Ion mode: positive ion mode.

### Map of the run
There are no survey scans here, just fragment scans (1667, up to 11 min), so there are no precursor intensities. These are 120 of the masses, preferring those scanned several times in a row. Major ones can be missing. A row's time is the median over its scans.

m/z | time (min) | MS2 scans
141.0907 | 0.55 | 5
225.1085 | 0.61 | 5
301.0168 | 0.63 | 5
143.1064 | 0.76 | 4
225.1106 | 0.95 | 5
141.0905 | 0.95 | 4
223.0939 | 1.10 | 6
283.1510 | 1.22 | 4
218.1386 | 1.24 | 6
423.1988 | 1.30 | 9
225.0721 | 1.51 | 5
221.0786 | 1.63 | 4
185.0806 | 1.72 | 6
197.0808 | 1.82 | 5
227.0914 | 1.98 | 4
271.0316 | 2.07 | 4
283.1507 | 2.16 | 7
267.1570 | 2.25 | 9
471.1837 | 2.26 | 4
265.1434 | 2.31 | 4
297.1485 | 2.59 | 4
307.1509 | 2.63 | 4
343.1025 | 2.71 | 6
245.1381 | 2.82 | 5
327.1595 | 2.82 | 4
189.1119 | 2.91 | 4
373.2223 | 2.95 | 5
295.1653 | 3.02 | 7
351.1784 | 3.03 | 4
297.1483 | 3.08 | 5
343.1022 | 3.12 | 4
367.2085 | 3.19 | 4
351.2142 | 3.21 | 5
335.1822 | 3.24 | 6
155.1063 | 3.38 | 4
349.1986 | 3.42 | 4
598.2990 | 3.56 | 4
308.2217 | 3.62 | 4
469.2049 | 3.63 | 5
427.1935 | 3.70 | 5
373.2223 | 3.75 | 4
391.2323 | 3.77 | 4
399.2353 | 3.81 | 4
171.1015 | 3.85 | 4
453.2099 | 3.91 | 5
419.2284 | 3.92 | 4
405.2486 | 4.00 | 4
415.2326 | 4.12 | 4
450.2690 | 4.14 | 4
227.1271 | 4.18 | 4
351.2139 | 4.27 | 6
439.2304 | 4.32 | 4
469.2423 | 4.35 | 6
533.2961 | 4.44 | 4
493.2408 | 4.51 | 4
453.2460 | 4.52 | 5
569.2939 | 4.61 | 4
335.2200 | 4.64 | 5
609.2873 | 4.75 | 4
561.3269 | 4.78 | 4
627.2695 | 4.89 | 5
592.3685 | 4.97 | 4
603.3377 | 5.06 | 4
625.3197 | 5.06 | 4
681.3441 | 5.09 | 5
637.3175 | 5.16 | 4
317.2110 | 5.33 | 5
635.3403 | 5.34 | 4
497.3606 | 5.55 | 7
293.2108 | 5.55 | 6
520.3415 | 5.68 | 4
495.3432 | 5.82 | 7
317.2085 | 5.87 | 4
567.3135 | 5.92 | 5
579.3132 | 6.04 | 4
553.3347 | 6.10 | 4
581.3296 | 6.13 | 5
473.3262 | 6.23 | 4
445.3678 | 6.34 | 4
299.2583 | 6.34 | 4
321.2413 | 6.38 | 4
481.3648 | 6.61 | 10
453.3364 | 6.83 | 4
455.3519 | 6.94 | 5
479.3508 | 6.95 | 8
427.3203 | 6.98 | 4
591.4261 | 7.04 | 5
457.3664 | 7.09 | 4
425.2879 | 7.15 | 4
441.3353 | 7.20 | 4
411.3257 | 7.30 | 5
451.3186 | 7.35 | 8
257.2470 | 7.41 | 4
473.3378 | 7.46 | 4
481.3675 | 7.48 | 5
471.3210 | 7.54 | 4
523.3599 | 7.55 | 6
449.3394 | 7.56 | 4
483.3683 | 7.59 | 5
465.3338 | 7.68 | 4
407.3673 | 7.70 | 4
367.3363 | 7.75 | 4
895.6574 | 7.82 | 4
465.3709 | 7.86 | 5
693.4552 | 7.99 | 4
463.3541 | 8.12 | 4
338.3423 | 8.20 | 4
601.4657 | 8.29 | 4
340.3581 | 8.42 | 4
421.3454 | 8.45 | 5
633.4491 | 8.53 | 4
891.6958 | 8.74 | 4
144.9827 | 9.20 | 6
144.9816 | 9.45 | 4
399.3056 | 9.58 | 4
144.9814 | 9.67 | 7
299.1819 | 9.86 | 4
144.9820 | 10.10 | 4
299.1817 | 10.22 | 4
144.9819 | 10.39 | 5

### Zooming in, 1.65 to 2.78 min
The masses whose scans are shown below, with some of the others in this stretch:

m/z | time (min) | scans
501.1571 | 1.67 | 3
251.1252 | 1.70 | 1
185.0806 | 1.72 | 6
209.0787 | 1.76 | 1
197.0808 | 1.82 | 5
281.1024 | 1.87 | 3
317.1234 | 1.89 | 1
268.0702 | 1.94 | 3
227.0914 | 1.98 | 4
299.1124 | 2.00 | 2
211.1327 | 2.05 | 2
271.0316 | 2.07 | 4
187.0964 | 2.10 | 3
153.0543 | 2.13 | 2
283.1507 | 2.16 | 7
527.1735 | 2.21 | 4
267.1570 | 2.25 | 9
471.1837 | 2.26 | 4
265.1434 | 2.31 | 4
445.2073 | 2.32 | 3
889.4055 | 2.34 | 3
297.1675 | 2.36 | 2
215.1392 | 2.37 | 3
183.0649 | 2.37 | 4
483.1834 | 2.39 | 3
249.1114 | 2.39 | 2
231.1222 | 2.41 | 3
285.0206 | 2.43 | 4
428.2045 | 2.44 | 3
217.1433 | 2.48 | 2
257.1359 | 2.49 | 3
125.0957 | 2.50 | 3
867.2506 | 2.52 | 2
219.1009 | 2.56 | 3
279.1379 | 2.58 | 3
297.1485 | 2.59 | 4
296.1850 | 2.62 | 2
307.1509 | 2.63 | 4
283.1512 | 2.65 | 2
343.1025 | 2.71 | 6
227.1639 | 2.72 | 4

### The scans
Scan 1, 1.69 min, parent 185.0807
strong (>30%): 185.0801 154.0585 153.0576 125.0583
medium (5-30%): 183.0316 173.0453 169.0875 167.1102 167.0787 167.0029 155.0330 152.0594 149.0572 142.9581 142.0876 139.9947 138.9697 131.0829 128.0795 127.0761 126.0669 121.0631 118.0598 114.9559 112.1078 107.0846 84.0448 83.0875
Best ion formula, uncertain: C9H13O4+.

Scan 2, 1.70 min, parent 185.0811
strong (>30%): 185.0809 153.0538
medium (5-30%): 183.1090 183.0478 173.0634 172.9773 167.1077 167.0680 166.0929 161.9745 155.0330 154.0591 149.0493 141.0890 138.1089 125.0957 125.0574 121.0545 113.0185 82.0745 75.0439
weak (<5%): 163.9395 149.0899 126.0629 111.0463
Ion C9H13O4+, likely [M+H]+ of C9H12O4; structure open.

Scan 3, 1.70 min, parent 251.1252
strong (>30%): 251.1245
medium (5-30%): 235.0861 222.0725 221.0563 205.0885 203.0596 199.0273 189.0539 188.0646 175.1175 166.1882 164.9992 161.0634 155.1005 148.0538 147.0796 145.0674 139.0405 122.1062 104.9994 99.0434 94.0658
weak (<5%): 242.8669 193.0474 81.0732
The ion is C12H20NaO4+. This scan alone may not settle the call.

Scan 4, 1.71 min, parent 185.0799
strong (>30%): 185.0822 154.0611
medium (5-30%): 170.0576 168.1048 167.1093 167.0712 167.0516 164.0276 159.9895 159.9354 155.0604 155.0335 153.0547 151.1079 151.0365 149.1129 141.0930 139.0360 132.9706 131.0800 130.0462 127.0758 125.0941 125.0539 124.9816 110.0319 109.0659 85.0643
Fragments with one fitting formula: 153.0547 C8H9O3+, 127.0758 C7H11O2+.

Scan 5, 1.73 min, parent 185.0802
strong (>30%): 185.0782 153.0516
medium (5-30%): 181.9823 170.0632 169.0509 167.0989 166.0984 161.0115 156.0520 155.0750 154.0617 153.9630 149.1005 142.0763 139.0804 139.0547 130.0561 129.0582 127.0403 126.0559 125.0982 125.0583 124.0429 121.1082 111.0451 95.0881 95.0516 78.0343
Mass differences fit C2H4O2 to 125.0583. Fragments with one fitting formula: 78.0343 C5H4N+.

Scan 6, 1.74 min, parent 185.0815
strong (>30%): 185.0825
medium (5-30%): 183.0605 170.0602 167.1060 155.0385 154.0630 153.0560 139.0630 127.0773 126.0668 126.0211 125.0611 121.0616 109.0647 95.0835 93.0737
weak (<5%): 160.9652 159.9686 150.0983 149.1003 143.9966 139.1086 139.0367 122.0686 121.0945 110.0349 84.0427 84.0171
Mass differences fit CH4O to 153.0560, C2H4O2 to 125.0611. Fragments with one fitting formula: 109.0647 C7H9O+.

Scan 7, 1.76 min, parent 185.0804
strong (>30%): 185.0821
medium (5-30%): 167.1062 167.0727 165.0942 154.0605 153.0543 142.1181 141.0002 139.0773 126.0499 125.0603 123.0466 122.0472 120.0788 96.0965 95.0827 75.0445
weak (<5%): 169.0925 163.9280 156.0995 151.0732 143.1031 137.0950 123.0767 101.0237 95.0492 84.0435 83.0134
Mass differences fit CH4O to 153.0543. Fragments with one fitting formula: 153.0543 C8H9O3+, 101.0237 C4H5O3+, 95.0492 C6H7O+, 75.0445 C3H7O2+.

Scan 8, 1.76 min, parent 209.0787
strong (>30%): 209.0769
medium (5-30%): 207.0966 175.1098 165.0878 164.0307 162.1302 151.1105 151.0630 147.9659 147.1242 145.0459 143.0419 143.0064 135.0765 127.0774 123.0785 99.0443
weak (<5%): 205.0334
Best ion formula, uncertain: C9H14NaO4+. This scan alone may not settle the call.

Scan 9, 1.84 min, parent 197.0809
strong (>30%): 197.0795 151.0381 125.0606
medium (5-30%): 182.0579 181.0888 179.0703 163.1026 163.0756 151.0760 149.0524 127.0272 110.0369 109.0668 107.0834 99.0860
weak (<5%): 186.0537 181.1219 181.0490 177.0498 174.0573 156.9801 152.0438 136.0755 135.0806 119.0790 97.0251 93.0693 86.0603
Ion C10H13O4+, likely [M+H]+ of C10H12O4; structure open.

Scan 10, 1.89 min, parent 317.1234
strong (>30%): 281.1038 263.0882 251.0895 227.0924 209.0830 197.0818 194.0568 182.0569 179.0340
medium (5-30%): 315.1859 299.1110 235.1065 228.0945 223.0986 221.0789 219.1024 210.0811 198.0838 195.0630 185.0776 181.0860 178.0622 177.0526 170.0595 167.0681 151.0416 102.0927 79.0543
Best ion formula, uncertain: C14H21O8+. This scan alone may not settle the call.

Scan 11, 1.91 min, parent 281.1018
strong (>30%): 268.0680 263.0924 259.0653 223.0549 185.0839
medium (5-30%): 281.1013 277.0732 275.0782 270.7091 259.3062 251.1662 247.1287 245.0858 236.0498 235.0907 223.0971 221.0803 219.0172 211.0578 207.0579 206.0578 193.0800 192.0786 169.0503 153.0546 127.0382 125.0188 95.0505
Best ion formula, uncertain: C14H17O6+. Possibly formed in the source. Much of the strong signal is not assigned to this ion.

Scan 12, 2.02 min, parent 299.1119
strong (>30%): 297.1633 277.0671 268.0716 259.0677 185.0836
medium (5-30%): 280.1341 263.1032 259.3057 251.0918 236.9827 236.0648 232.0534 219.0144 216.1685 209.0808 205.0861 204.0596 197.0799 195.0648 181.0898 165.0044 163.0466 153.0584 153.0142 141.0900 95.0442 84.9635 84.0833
Best ion formula, uncertain: C14H19O7+. This ion alone may not settle the call. Much of the strong signal is not assigned to this ion.

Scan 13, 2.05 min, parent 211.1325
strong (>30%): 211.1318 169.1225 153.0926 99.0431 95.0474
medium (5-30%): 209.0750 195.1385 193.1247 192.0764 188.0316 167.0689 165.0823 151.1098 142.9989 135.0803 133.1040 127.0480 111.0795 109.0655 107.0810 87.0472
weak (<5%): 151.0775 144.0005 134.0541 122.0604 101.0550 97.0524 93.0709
The ion is C12H19O3+. This scan alone may not settle the call.

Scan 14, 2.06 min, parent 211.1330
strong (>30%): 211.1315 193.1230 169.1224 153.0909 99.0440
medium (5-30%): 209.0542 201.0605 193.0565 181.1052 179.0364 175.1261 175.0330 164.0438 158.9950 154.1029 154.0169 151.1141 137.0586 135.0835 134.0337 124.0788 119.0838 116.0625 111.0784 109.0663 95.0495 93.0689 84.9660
The ion is C12H19O3+. Confidence 0.99.
Peak formulas, by exact mass: m/z 93.0689 C7H9+ (loss of C5H10O3); m/z 95.0495 C6H7O+ (loss of C6H12O2); m/z 99.0440 C5H7O2+ (loss of C7H12O); m/z 116.0625 C9H8+•; m/z 137.0586 C8H9O2+ (loss of C4H10O); m/z 153.0909 C9H13O2+ (loss of C3H6O); m/z 169.1224 C10H17O2+ (loss of C2H2O); m/z 211.1315 C12H19O3+ (precursor)
Candidates for C12H18O3 [M+H]+, with the chance of each: Salinilactone H, CCC(C)CCC(=O)C12CC1COC2=O 5%; 3-[(E)-oct-1-enyl]oxolane-2,5-dione, CCCCCCC=CC1CC(=O)OC1=O 4%; CC(=O)C=CC1C2(C)CC(O)CC1(C)O2 4%; none of these 87%

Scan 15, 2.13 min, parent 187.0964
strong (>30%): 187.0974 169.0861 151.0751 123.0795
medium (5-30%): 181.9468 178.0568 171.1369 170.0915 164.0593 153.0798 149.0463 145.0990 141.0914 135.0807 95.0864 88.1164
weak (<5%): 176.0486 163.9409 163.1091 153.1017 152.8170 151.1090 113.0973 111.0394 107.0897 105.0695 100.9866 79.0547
Ion C9H15O4+, likely [M+H]+ of C9H14O4; structure open. Confidence 0.90.
Peak formulas, by exact mass: m/z 100.9866 C3HO4+ (loss of C6H14); m/z 105.0695 C8H9+; m/z 123.0795 C8H11O+ (loss of CH2O2 + H2O); m/z 141.0914 C8H13O2+ (loss of CH2O2); m/z 151.0751 C9H11O2+ (loss of 2 H2O); m/z 169.0861 C9H13O3+ (loss of H2O); m/z 187.0974 C9H15O4+ (precursor)

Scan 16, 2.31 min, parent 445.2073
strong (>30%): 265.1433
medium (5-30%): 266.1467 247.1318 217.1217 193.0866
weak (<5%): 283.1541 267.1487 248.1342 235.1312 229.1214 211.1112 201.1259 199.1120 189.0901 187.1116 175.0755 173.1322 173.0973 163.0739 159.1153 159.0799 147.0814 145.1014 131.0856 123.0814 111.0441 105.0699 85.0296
[M+H]+ of C21H32O10; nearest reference CC(C=CC1(O)C2(C)COC1(C)CC(OC1OC(CO)C(O)C(O)C1O)C2)=CC(=O)O, or a close isomer. (Lipids and lipid-like molecules > Prenol lipids).
Peak formulas, by exact mass: m/z 105.0699 C8H9+; m/z 111.0441 C6H7O2+; m/z 131.0856 C10H11+; m/z 145.1014 C11H13+; m/z 159.0799 C11H11O+; m/z 173.1322 C13H17+; m/z 175.0755 C11H11O2+; m/z 187.1116 C13H15O+; m/z 189.0901 C12H13O2+; m/z 193.0866 C11H13O3+; m/z 199.1120 C14H15O+; m/z 211.1112 C15H15O+; m/z 217.1217 C14H17O2+; m/z 229.1214 C15H17O2+; m/z 247.1318 C15H19O3+ (loss of C6H14O7); m/z 265.1433 C15H21O4+ (loss of C6H12O6)

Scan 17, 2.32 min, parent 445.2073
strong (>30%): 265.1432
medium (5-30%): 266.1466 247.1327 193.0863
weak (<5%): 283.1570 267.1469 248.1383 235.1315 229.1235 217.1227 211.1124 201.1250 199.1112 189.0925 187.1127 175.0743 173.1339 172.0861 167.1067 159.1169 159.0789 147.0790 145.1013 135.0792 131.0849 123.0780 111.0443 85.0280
Level 2: C21H32O10 | [M+H]+ | CC(C=CC1(O)C2(C)COC1(C)CC(OC1OC(CO)C(O)C(O)C1O)C2)=CC(=O)O Isomers are not excluded. Compound class: Prenol lipids.
Peak formulas, by exact mass: m/z 85.0280 C4H5O2+; m/z 111.0443 C6H7O2+; m/z 131.0849 C10H11+; m/z 145.1013 C11H13+; m/z 159.1169 C12H15+; m/z 175.0743 C11H11O2+; m/z 193.0863 C11H13O3+; m/z 199.1112 C14H15O+; m/z 217.1227 C14H17O2+; m/z 247.1327 C15H19O3+ (loss of C6H14O7); m/z 265.1432 C15H21O4+ (loss of C6H12O6)

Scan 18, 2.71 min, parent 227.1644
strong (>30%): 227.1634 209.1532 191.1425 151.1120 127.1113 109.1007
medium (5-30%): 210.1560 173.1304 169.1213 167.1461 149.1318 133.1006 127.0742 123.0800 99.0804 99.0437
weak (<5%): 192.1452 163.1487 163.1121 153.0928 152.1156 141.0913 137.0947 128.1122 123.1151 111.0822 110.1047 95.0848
The ion is C13H23O3+. Confidence 1.00.
Peak formulas, by exact mass: m/z 99.0437 C5H7O2+ (loss of C8H16O); m/z 99.0804 C6H11O+ (loss of C7H12O2); m/z 109.1007 C8H13+ (loss of C5H10O3); m/z 123.0800 C8H11O+ (loss of C5H12O2); m/z 127.0742 C7H11O2+ (loss of C6H12O); m/z 127.1113 C8H15O+ (loss of C5H8O2); m/z 133.1006 C10H13+; m/z 149.1318 C11H17+ (loss of C2H6O3); m/z 151.1120 C10H15O+ (loss of C3H8O2); m/z 169.1213 C10H17O2+ (loss of C3H6O); m/z 191.1425 C13H19O+ (loss of 2 H2O); m/z 209.1532 C13H21O2+ (loss of H2O); m/z 227.1634 C13H23O3+ (precursor)

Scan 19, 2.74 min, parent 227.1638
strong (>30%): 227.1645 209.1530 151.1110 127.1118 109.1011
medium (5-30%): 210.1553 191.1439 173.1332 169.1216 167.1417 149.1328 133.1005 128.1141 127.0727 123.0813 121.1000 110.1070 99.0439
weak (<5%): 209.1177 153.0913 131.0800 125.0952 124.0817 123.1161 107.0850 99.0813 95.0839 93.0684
The ion is C13H23O3+. Confidence 1.00.
Peak formulas, by exact mass: m/z 99.0439 C5H7O2+ (loss of C8H16O); m/z 109.1011 C8H13+ (loss of C5H10O3); m/z 121.1000 C9H13+ (loss of C4H10O3); m/z 123.1161 C9H15+ (loss of C4H8O3); m/z 125.0952 C8H13O+ (loss of C5H10O2); m/z 127.1118 C8H15O+ (loss of C5H8O2); m/z 133.1005 C10H13+; m/z 149.1328 C11H17+ (loss of C2H6O3); m/z 151.1110 C10H15O+ (loss of C3H8O2); m/z 153.0913 C9H13O2+ (loss of C4H10O); m/z 169.1216 C10H17O2+ (loss of C3H6O); m/z 209.1530 C13H21O2+ (loss of H2O); m/z 227.1645 C13H23O3+ (precursor)

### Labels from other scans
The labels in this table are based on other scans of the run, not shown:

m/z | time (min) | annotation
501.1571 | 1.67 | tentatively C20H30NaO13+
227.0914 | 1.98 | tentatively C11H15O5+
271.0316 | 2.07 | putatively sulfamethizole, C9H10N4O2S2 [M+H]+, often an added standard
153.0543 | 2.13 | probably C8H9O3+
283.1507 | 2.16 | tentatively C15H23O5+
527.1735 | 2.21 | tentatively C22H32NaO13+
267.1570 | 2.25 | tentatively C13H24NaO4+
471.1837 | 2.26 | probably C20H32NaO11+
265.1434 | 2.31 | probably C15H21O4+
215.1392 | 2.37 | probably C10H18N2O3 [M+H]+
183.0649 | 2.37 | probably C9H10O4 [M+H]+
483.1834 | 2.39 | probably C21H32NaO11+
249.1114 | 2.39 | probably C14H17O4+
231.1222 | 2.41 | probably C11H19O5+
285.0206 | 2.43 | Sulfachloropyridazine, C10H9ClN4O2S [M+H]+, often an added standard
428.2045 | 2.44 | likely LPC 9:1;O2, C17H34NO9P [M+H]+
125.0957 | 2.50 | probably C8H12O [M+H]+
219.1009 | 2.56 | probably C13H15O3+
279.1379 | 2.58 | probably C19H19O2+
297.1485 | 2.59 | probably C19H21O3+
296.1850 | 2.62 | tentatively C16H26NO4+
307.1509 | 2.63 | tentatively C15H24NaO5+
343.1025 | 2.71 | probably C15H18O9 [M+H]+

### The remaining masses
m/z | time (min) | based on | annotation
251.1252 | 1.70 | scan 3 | probably C12H20NaO4+
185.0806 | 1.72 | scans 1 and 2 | probably C9H12O4 [M+H]+
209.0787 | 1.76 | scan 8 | tentatively C9H14NaO4+
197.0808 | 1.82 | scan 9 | probably C10H12O4 [M+H]+
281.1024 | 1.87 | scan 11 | tentatively C14H17O6+ (the spectrum may be mixed)
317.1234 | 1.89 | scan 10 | tentatively C14H21O8+
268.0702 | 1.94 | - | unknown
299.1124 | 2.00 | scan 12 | tentatively C14H19O7+ (the spectrum may be mixed)
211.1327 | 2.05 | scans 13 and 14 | probably C12H19O3+
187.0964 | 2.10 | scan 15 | probably C9H14O4 [M+H]+
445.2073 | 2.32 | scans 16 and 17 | putatively CC(C=CC1(O)C2(C)COC1(C)CC(OC1OC(CO)C(O)C(O)C1O)C2)=CC(=O)O or an isomer, C21H32O10 [M+H]+
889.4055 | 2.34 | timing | probably [2M+H]+ of the molecule that gives 445.2073 (C21H32O10)
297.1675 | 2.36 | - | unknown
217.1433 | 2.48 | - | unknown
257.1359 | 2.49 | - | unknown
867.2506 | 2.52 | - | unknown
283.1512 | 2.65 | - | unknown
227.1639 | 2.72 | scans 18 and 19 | C13H23O3+

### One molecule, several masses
- At 2.32 min, 2 masses probably come from one molecule, putatively CC(C=CC1(O)C2(C)COC1(C)CC(OC1OC(CO)C(O)C(O)C1O)C2)=CC(=O)O or an isomer (C21H32O10): 445.2073 [M+H]+ and 889.4055 [2M+H]+.